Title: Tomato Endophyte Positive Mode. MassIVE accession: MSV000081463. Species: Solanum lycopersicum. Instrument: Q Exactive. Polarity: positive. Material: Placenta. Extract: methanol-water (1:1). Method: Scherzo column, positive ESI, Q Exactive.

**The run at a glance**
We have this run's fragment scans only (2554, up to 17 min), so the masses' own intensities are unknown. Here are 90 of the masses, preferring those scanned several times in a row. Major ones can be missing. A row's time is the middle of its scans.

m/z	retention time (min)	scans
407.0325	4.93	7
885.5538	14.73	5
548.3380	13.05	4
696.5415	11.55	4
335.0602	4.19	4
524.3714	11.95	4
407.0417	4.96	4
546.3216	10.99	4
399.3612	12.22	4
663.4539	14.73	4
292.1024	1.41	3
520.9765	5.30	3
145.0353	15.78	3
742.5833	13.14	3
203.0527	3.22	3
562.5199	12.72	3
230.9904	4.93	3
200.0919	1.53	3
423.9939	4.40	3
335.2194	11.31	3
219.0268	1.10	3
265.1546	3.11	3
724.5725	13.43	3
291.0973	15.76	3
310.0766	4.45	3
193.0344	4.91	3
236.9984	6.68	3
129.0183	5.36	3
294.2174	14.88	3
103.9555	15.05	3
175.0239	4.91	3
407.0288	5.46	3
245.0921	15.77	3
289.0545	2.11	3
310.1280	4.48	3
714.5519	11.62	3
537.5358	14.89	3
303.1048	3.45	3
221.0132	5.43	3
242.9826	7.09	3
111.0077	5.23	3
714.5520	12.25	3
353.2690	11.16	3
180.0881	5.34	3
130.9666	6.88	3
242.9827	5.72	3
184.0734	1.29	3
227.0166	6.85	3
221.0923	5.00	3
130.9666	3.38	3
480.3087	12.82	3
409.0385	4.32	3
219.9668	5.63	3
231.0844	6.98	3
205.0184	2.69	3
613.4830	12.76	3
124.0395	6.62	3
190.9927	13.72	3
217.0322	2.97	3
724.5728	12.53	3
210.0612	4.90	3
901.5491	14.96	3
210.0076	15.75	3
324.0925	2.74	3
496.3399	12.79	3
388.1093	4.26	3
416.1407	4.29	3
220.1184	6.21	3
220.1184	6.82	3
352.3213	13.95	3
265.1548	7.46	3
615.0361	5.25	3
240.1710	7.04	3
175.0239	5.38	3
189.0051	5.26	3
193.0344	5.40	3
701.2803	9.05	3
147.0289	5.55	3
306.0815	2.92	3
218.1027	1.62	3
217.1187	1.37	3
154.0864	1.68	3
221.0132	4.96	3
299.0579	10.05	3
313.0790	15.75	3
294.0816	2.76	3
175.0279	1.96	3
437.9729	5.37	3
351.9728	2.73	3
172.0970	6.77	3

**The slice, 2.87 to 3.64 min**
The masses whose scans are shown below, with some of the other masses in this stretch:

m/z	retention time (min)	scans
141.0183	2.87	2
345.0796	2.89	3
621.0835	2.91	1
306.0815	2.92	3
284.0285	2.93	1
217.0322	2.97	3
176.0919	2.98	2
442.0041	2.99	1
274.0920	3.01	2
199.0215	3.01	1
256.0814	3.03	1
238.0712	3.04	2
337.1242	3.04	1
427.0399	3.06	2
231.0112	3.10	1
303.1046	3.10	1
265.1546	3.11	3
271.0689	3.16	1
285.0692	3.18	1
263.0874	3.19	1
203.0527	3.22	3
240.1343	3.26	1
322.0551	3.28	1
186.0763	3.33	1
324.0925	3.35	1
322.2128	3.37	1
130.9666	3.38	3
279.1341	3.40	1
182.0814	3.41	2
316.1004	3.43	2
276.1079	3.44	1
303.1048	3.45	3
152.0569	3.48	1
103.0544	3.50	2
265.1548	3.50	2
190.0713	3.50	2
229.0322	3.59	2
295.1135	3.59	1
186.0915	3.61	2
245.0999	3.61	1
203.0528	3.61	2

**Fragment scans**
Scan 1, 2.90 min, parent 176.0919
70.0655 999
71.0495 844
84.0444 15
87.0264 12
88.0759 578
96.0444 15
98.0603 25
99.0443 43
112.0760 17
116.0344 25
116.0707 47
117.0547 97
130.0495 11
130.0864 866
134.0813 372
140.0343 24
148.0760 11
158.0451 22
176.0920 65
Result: C7H14NO4+; most likely C7H13NO4 as [M+H]+. No structure assigned.
Fragment ions: m/z 70.0655 C4H8N+ (C3H6O4 lost) | m/z 71.0495 C4H7O+ (C3H7NO3 lost) | m/z 88.0759 C4H10NO+ (C3H4O3 lost) | m/z 99.0443 C5H7O2+ (C2H7NO2 lost) | m/z 116.0707 C5H10NO2+ (C2H4O2 lost) | m/z 117.0547 C5H9O3+ (C2H5NO lost) | m/z 130.0864 C6H12NO2+ (CH2O2 lost) | m/z 134.0813 C5H12NO3+ (C2H2O lost) | m/z 176.0920 C7H14NO4+ (precursor)
Chance of each structure for C7H13NO4 [M+H]+: 5-acetamido-2-hydroxypentanoic acid, CC(=O)NCCCC(O)C(=O)O 11% | 2-acetamido-5-hydroxypentanoic acid, CC(=O)NC(CCCO)C(=O)O (in silico) 7% | something else 82%

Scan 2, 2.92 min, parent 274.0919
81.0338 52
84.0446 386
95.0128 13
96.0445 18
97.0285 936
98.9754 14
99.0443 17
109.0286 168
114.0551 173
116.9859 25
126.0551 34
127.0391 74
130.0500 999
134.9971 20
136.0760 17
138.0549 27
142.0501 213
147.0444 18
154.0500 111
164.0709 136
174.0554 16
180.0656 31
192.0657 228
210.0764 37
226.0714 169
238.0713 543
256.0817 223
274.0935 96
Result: Ion formula C11H16NO7+; adduct and structure open. Class: Carboxylic acids and derivatives.
Fragment ions: m/z 81.0338 C5H5O+ (C6H11NO6 lost) | m/z 84.0446 C4H6NO+ (C7H10O6 lost) | m/z 97.0285 C5H5O2+ (C6H11NO5 lost) | m/z 109.0286 C6H5O2+ (C5H11NO5 lost) | m/z 114.0551 C5H8NO2+ (C6H8O5 lost) | m/z 127.0391 C6H7O3+ (C5H9NO4 lost) | m/z 130.0500 C5H8NO3+ (C6H8O4 lost) | m/z 142.0501 C6H8NO3+ (C5H8O4 lost) | m/z 154.0500 C7H8NO3+ (C4H8O4 lost) | m/z 164.0709 C9H10NO2+ (C2H6O5 lost) | m/z 192.0657 C10H10NO3+ | m/z 226.0714 C10H12NO5+ (CH4O2 lost) | m/z 238.0713 C11H12NO5+ (2 H2O lost) | m/z 256.0817 C11H14NO6+ (H2O lost) | m/z 274.0935 C11H16NO7+ (precursor)
Chance of each structure for C11H17NO8 [M+H-H2O]+: N-Fructosyl pyroglutamate, O=C(O)C1CCC(=O)N1CC1(O)OC(CO)C(O)C1O 12% | O=C(O)C1CCC(=O)N1CC1(O)OCC(O)C(O)C1O 7% | O=C(CN1C(=O)CCC1C(=O)O)C(O)C(O)C(O)CO 4% | something else 77%

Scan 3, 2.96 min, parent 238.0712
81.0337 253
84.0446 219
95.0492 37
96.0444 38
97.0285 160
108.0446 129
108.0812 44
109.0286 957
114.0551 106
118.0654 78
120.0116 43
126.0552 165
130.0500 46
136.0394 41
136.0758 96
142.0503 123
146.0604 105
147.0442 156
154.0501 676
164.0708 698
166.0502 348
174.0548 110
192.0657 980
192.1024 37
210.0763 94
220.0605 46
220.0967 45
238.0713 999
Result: Ion formula C11H12NO5+; adduct and structure open. Class: Carboxylic acids and derivatives.
Fragment ions: m/z 81.0337 C5H5O+ (C6H7NO4 lost) | m/z 84.0446 C4H6NO+ (C7H6O4 lost) | m/z 97.0285 C5H5O2+ (C6H7NO3 lost) | m/z 108.0446 C6H6NO+ (C5H6O4 lost) | m/z 108.0812 C7H10N+ (C4H2O5 lost) | m/z 109.0286 C6H5O2+ (C5H7NO3 lost) | m/z 114.0551 C5H8NO2+ (C6H4O3 lost) | m/z 118.0654 C8H8N+ (C3H4O5 lost) | m/z 126.0552 C6H8NO2+ (C5H4O3 lost) | m/z 130.0500 C5H8NO3+ (C6H4O2 lost) | m/z 136.0394 C7H6NO2+ (C4H6O3 lost) | m/z 136.0758 C8H10NO+ (C3H2O4 lost) | m/z 142.0503 C6H8NO3+ (C5H4O2 lost) | m/z 146.0604 C9H8NO+ (C2H4O4 lost) | m/z 147.0442 C9H7O2+ (C2H5NO3 lost) | m/z 154.0501 C7H8NO3+ (C4H4O2 lost) | m/z 164.0708 C9H10NO2+ (C2H2O3 lost) | m/z 166.0502 C8H8NO3+ (C3H4O2 lost) | m/z 174.0548 C10H8NO2+ (CH2O2 + H2O lost) | m/z 192.0657 C10H10NO3+ (CH2O2 lost) | m/z 210.0763 C10H12NO4+ (CO lost) | m/z 220.0605 C11H10NO4+ (H2O lost) | m/z 238.0713 C11H12NO5+ (precursor)

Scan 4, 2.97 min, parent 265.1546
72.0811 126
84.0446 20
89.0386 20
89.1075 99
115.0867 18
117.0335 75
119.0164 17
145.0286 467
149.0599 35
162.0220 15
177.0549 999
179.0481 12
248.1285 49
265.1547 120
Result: [M+H]+, C14H20N2O3, COc1cc(C=CC(=O)NCCCCN)ccc1O, Feruloylputrescine [level 2]. Class: Phenylpropanoids and polyketides > Cinnamic acids and derivatives.
Fragment ions: m/z 72.0811 C4H10N+ from *CCCCN | m/z 89.1075 C4H13N2+ from *NCCCCN | m/z 115.0867 C5H11N2O+ from *C(=O)NCCCCN | m/z 117.0335 C8H5O+ (C6H16N2O2 lost) | m/z 145.0286 C9H5O2+ | m/z 177.0549 C10H9O3+ feruloyl acylium | m/z 248.1285 C14H18NO3+ (NH3 lost) | m/z 265.1547 C14H21N2O3+ (precursor)

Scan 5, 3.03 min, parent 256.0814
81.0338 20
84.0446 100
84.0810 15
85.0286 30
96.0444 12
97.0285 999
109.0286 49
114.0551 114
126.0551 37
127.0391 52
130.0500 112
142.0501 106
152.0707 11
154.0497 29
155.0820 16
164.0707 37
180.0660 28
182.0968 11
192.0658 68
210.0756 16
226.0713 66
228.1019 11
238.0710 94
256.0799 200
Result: Ion formula C11H14NO6+; adduct and structure open. Class: Carboxylic acids and derivatives.
Fragment ions: m/z 84.0446 C4H6NO+ (C7H8O5 lost) | m/z 97.0285 C5H5O2+ (C6H9NO4 lost) | m/z 109.0286 C6H5O2+ (C5H9NO4 lost) | m/z 114.0551 C5H8NO2+ (C6H6O4 lost) | m/z 127.0391 C6H7O3+ (C5H7NO3 lost) | m/z 130.0500 C5H8NO3+ (C6H6O3 lost) | m/z 142.0501 C6H8NO3+ (C5H6O3 lost) | m/z 192.0658 C10H10NO3+ (CH2O2 + H2O lost) | m/z 226.0713 C10H12NO5+ (CH2O lost) | m/z 238.0710 C11H12NO5+ (H2O lost) | m/z 256.0799 C11H14NO6+ (precursor)

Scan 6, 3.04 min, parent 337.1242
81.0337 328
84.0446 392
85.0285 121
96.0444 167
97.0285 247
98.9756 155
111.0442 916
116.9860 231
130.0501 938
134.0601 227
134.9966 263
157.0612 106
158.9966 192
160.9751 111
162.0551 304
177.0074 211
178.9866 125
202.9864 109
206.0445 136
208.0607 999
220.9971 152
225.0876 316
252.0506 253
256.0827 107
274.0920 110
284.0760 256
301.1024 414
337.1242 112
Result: C12H21N2O9+; most likely C12H20N2O9 as [M+H]+. No structure assigned. Class: Carboxylic acids and derivatives.
Fragment ions: m/z 81.0337 C5H5O+ | m/z 84.0446 C4H6NO+ | m/z 85.0285 C4H5O2+ | m/z 96.0444 C5H6NO+ | m/z 97.0285 C5H5O2+ | m/z 111.0442 C6H7O2+ | m/z 130.0501 C5H8NO3+ | m/z 134.0601 C8H8NO+ | m/z 157.0612 C6H9N2O3+ (C6H12O6 lost) | m/z 162.0551 C9H8NO2+ | m/z 206.0445 C10H8NO4+ | m/z 208.0607 C10H10NO4+ | m/z 225.0876 C10H13N2O4+ | m/z 252.0506 C11H10NO6+ | m/z 256.0827 C11H14NO6+ | m/z 274.0920 C11H16NO7+ (CH5NO2 lost) | m/z 284.0760 C12H14NO7+ (2 H2O + NH3 lost) | m/z 301.1024 C12H17N2O7+ (2 H2O lost) | m/z 337.1242 C12H21N2O9+ (precursor)

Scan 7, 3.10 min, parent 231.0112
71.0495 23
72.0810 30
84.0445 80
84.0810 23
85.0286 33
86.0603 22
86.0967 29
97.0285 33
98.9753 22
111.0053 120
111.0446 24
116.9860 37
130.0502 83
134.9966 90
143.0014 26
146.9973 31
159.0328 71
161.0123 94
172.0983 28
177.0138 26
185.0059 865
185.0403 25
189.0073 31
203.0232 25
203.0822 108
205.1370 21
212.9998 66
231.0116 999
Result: C6H8NaO8+; most likely C6H8O8 as [M+Na]+. No structure assigned.
Fragment ions: m/z 111.0053 C3H4NaO3+ (C3H4O5 lost) | m/z 185.0059 C5H6NaO6+ (CH2O2 lost) | m/z 231.0116 C6H8NaO8+ (precursor)
Chance of each structure for C6H8O8 [M+Na]+: Hydroxycitric acid, O=C(O)CC(O)(C(=O)O)C(O)C(=O)O 20% | (2,3-diformyloxy-2,3-dihydroxypropyl) formate, O=COCC(O)(OC=O)C(O)OC=O 5% | O=C(O)C(O)C(O)C(O)C1(O)OC1=O 4% | something else 71%

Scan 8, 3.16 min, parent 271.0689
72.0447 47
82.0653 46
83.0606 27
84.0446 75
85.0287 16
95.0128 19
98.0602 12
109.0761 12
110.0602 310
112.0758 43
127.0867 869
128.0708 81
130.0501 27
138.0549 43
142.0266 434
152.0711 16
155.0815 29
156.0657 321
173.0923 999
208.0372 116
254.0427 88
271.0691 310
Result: Ion formula C7H16N2O7P+; adduct and structure open. Class: Carboxylic acids and derivatives.
Fragment ions: m/z 72.0447 C3H6NO+ (C4H10NO6P lost) | m/z 82.0653 C5H8N+ (C2H8NO7P lost) | m/z 84.0446 C4H6NO+ (C3H10NO6P lost) | m/z 110.0602 C6H8NO+ | m/z 112.0758 C6H10NO+ (CH6NO6P lost) | m/z 127.0867 C6H11N2O+ (CH5O6P lost) | m/z 128.0708 C6H10NO2+ (CH6NO5P lost) | m/z 138.0549 C7H8NO2+ | m/z 142.0266 C2H9NO4P+ (C5H7NO3 lost) | m/z 173.0923 C7H13N2O3+ (H3PO4 lost) | m/z 208.0372 C6H11NO5P+ (CH5NO2 lost) | m/z 254.0427 C7H13NO7P+ (NH3 lost) | m/z 271.0691 C7H16N2O7P+ (precursor)

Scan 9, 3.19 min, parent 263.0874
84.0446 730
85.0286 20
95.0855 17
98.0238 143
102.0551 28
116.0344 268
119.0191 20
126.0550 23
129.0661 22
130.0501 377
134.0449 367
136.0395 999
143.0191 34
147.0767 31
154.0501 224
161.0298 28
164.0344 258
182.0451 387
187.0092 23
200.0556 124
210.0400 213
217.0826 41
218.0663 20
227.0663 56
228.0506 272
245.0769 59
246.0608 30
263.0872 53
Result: C9H15N2O7+; most likely C9H14N2O7 as [M+H]+. No structure assigned. Class: Carboxylic acids and derivatives.
Fragment ions: m/z 84.0446 C4H6NO+ (C5H9NO6 lost) | m/z 98.0238 C4H4NO2+ (C5H11NO5 lost) | m/z 116.0344 C4H6NO3+ (C5H9NO4 lost) | m/z 130.0501 C5H8NO3+ (C4H7NO4 lost) | m/z 134.0449 C4H8NO4+ (C5H7NO3 lost) | m/z 136.0395 C7H6NO2+ | m/z 154.0501 C7H8NO3+ (C2H7NO4 lost) | m/z 164.0344 C8H6NO3+ | m/z 182.0451 C8H8NO4+ | m/z 200.0556 C8H10NO5+ (CH5NO2 lost) | m/z 210.0400 C9H8NO5+ (2 H2O + NH3 lost) | m/z 217.0826 C8H13N2O5+ (CH2O2 lost) | m/z 227.0663 C9H11N2O5+ (2 H2O lost) | m/z 228.0506 C9H10NO6+ (H2O + NH3 lost) | m/z 245.0769 C9H13N2O6+ (H2O lost) | m/z 263.0872 C9H15N2O7+ (precursor)
Chance of each structure for C9H14N2O7 [M+H]+: NC(=O)CCC(NC(=O)C(O)CC(=O)O)C(=O)O (in silico) 16% | NC(CCC(=O)O)C(=O)NC(CC(=O)O)C(=O)O 7% | something else 77%

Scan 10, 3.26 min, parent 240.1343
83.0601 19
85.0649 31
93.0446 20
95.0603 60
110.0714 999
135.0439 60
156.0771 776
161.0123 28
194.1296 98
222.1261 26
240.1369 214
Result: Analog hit: C4:0 N-Acyl Histidine | CCCC(=O)NC(Cc1c[nH]cn1)C(=O)O | [M+H]+ | delta +14.0157 | +CH2. (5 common, 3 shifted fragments) That gives C11H17N3O3 ([M+H]+). Likely change: one more CH2 (methylated form or homolog).
Fragment ions: m/z 83.0601 C4H7N2+ (C7H11NO3 lost) | m/z 85.0649 C5H9O+ (C6H9N3O2 lost) | m/z 93.0446 C5H5N2+ (C6H13NO3 lost) | m/z 95.0603 C5H7N2+ (C6H11NO3 lost) | m/z 110.0714 C5H8N3+ (C6H10O3 lost) | m/z 156.0771 C6H10N3O2+ (C5H8O lost) | m/z 194.1296 C10H16N3O+ (CH2O2 lost) | m/z 240.1369 C11H18N3O3+ (precursor)

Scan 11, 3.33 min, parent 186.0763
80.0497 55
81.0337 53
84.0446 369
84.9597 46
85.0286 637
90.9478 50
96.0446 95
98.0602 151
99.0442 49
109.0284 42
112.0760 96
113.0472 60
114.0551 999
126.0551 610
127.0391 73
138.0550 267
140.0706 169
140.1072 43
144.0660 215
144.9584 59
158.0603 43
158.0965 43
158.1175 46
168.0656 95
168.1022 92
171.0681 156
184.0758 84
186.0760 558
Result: Ion formula C8H12NO4+; adduct and structure open.
Fragment ions: m/z 80.0497 C5H6N+ (C3H6O4 lost) | m/z 81.0337 C5H5O+ (C3H7NO3 lost) | m/z 84.0446 C4H6NO+ (C4H6O3 lost) | m/z 85.0286 C4H5O2+ (C4H7NO2 lost) | m/z 96.0446 C5H6NO+ (C3H6O3 lost) | m/z 98.0602 C5H8NO+ (C3H4O3 lost) | m/z 99.0442 C5H7O2+ (C3H5NO2 lost) | m/z 109.0284 C6H5O2+ (C2H7NO2 lost) | m/z 112.0760 C6H10NO+ (C2H2O3 lost) | m/z 114.0551 C5H8NO2+ (C3H4O2 lost) | m/z 126.0551 C6H8NO2+ (C2H4O2 lost) | m/z 127.0391 C6H7O3+ (C2H5NO lost) | m/z 138.0550 C7H8NO2+ (CH4O2 lost) | m/z 140.0706 C7H10NO2+ (CH2O2 lost) | m/z 144.0660 C6H10NO3+ (C2H2O lost) | m/z 168.0656 C8H10NO3+ (H2O lost) | m/z 186.0760 C8H12NO4+ (precursor)

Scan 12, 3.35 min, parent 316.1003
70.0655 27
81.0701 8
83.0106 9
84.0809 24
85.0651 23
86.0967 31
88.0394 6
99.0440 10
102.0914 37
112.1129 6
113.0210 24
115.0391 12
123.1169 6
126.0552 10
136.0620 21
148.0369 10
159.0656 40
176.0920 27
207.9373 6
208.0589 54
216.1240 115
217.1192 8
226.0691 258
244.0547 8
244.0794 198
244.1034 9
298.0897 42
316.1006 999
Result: Level 3: C11H19NO8 | [M+Na]+ | N-Acetylmuramic Acid or isomer | CC(=O)NC1C(O)OC(CO)C(O)C1OC(C)C(=O)O. Belongs to Organic oxygen compounds > Organooxygen compounds.
Fragment ions: m/z 83.0106 C2H4NaO2+ | m/z 113.0210 C3H6NaO3+ | m/z 126.0552 C6H8NO2+ (C5H11NaO6 lost) | m/z 148.0369 C6H7NNaO2+ (C5H12O6 lost) | m/z 208.0589 C8H11NNaO4+ (C3H8O4 lost) | m/z 226.0691 C8H13NNaO5+ (C3H6O3 lost) | m/z 244.0794 C8H15NNaO6+ (C3H4O2 lost) | m/z 298.0897 C11H17NNaO7+ (H2O lost) | m/z 316.1006 C11H19NNaO8+ (precursor)

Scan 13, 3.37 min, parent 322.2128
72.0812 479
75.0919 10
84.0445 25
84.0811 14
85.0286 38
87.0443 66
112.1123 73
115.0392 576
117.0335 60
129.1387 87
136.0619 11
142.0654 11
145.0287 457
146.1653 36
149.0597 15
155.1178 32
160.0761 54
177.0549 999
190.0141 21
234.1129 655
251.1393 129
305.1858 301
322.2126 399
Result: C17H28N3O3+; most likely C17H27N3O3 as [M+H]+. No structure assigned.
Fragment ions: m/z 72.0812 C4H10N+ | m/z 87.0443 C4H7O2+ | m/z 112.1123 C7H14N+ | m/z 115.0392 C5H7O3+ | m/z 117.0335 C8H5O+ | m/z 129.1387 C7H17N2+ (C10H11NO3 lost) | m/z 145.0287 C9H5O2+ | m/z 160.0761 C10H10NO+ (C7H18N2O2 lost) | m/z 177.0549 C10H9O3+ (C7H19N3 lost) | m/z 234.1129 C13H16NO3+ (C4H12N2 lost) | m/z 251.1393 C13H19N2O3+ (C4H9N lost) | m/z 305.1858 C17H25N2O3+ (NH3 lost) | m/z 322.2126 C17H28N3O3+ (precursor)
Chance of each structure for C17H27N3O3 [M+H]+: COc1cc(C=CC(=O)NCCCNCCCCN)ccc1O (in silico) 18% | COc1cc(C=CC(=O)NCCCCNCCCN)ccc1O 16% | something else 66%

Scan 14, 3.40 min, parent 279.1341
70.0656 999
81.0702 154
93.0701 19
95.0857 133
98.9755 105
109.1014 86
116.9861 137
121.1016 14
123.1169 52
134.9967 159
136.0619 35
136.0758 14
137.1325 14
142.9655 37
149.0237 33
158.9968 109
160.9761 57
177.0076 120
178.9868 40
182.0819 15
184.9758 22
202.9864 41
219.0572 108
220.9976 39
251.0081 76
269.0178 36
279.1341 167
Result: Tentative composition C14H19N2O4+.
Fragment ions: m/z 70.0656 C4H8N+ | m/z 81.0702 C6H9+ (C8H10N2O4 lost) | m/z 95.0857 C7H11+ (C7H8N2O4 lost) | m/z 109.1014 C8H13+ (C6H6N2O4 lost) | m/z 123.1169 C9H15+ (C5H4N2O4 lost) | m/z 279.1341 C14H19N2O4+ (precursor)
Chance of each structure for C14H18N2O4 [M+H]+: prolyltyrosine, O=C(O)C(Cc1ccc(O)cc1)NC(=O)C1CCCN1 39% | something else 61%

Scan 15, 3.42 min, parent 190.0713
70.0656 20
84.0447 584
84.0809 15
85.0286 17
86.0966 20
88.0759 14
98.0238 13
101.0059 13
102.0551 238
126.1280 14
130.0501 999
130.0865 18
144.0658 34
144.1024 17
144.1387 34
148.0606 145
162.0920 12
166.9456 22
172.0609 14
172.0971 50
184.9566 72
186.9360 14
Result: N-acetyl-dl-glutamic acid, C7H11NO5, [M+H]+, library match (level 2). SMILES CC(=O)NC(CCC(=O)O)C(=O)O. Belongs to Organic acids and derivatives > Carboxylic acids and derivatives.
Fragment ions: m/z 84.0447 C4H6NO+ (C3H6O4 lost) | m/z 102.0551 C4H8NO2+ (C3H4O3 lost) | m/z 130.0501 C5H8NO3+ from *CC(NC(C)=O)C(=O)O | m/z 144.0658 C6H10NO3+ (CH2O2 lost) | m/z 148.0606 C5H10NO4+ (C2H2O lost) | m/z 172.0609 C7H10NO4+ (H2O lost)

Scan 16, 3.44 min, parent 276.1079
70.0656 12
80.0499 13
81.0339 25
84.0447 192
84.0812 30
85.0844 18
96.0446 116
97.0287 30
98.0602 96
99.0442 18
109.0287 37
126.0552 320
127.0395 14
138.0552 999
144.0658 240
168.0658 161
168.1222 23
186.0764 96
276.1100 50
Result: Ion formula C11H18NO7+; adduct and structure open. Class: Organooxygen compounds.
Fragment ions: m/z 84.0447 C4H6NO+ (C7H12O6 lost) | m/z 96.0446 C5H6NO+ (C6H12O6 lost) | m/z 98.0602 C5H8NO+ (C6H10O6 lost) | m/z 126.0552 C6H8NO2+ (C5H10O5 lost) | m/z 138.0552 C7H8NO2+ (C4H10O5 lost) | m/z 144.0658 C6H10NO3+ (C5H8O4 lost) | m/z 168.0658 C8H10NO3+ (C3H8O4 lost) | m/z 186.0764 C8H12NO4+ (C3H6O3 lost) | m/z 276.1100 C11H18NO7+ (precursor)

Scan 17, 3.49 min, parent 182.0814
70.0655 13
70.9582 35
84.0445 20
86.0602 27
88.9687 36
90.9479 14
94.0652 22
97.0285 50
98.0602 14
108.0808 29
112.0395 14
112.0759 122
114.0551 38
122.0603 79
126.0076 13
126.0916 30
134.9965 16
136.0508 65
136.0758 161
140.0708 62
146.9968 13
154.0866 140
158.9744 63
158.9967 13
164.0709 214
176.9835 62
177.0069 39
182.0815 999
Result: Ion formula C9H12NO3+; adduct and structure open.
Fragment ions: m/z 70.0655 C4H8N+ (C5H4O3 lost) | m/z 84.0445 C4H6NO+ (C5H6O2 lost) | m/z 86.0602 C4H8NO+ (C5H4O2 lost) | m/z 94.0652 C6H8N+ (C3H4O3 lost) | m/z 97.0285 C5H5O2+ (C4H7NO lost) | m/z 98.0602 C5H8NO+ (C4H4O2 lost) | m/z 108.0808 C7H10N+ (C2H2O3 lost) | m/z 112.0395 C5H6NO2+ (C4H6O lost) | m/z 112.0759 C6H10NO+ (C3H2O2 lost) | m/z 114.0551 C5H8NO2+ (C4H4O lost) | m/z 122.0603 C7H8NO+ (C2H4O2 lost) | m/z 126.0916 C7H12NO+ (C2O2 lost) | m/z 136.0758 C8H10NO+ (CH2O2 lost) | m/z 140.0708 C7H10NO2+ (C2H2O lost) | m/z 154.0866 C8H12NO2+ (CO lost) | m/z 164.0709 C9H10NO2+ (H2O lost) | m/z 182.0815 C9H12NO3+ (precursor)

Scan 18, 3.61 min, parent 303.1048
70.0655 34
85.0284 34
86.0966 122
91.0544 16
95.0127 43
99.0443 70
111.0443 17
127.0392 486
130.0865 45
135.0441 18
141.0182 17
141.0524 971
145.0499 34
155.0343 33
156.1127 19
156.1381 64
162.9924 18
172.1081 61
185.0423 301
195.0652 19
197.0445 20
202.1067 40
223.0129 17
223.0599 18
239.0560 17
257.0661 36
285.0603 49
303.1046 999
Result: Mass differences fit C6H10O5 to 141.0524. Small ions: 172.1081 C7H14N3O2+, 127.0392 C6H7O3+, 99.0443 C5H7O2+, 86.0966 C5H12N+. No confident formula. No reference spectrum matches.

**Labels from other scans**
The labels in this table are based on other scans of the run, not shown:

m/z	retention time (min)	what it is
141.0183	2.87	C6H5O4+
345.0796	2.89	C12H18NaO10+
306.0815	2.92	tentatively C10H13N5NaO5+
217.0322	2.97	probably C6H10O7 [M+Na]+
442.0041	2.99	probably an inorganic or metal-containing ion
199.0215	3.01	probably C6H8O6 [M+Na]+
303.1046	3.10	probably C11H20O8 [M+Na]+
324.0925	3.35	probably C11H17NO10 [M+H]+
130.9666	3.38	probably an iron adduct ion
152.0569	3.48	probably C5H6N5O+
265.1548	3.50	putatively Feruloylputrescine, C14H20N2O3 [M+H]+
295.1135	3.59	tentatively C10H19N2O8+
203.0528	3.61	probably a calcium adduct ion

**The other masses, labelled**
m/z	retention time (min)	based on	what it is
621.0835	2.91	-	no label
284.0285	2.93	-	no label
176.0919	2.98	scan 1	probably C7H13NO4 [M+H]+
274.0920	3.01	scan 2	C11H16NO7+
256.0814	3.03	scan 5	C11H14NO6+
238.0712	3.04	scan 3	C11H12NO5+
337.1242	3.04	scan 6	probably C12H20N2O9 [M+H]+
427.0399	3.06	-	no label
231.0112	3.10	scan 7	probably C6H8O8 [M+Na]+
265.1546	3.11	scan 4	putatively Feruloylputrescine, C14H20N2O3 [M+H]+
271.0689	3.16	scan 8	C7H16N2O7P+
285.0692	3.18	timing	probably [M+Na]+ of the molecule that gives 263.0874 (C9H14N2O7)
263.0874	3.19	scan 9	probably C9H14N2O7 [M+H]+
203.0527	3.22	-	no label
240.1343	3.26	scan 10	probably C11H17N3O3 [M+H]+
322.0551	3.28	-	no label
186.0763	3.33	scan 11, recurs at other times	C8H12NO4+ (perhaps background, or a peak's tail)
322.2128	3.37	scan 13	probably C17H27N3O3 [M+H]+
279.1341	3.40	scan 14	tentatively C14H19N2O4+
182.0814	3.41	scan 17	C9H12NO3+
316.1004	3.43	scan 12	tentatively N-Acetylmuramic Acid or an isomer, C11H19NO8 [M+Na]+
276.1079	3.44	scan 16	C11H18NO7+
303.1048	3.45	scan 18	no label
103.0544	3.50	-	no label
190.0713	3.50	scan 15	putatively N-acetyl-dl-glutamic acid, C7H11NO5 [M+H]+
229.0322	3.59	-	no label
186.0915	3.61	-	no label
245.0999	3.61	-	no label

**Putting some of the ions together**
- At 3.19 min, 2 masses probably come from one molecule, C9H14N2O7: 263.0874 [M+H]+ and 285.0692 [M+Na]+.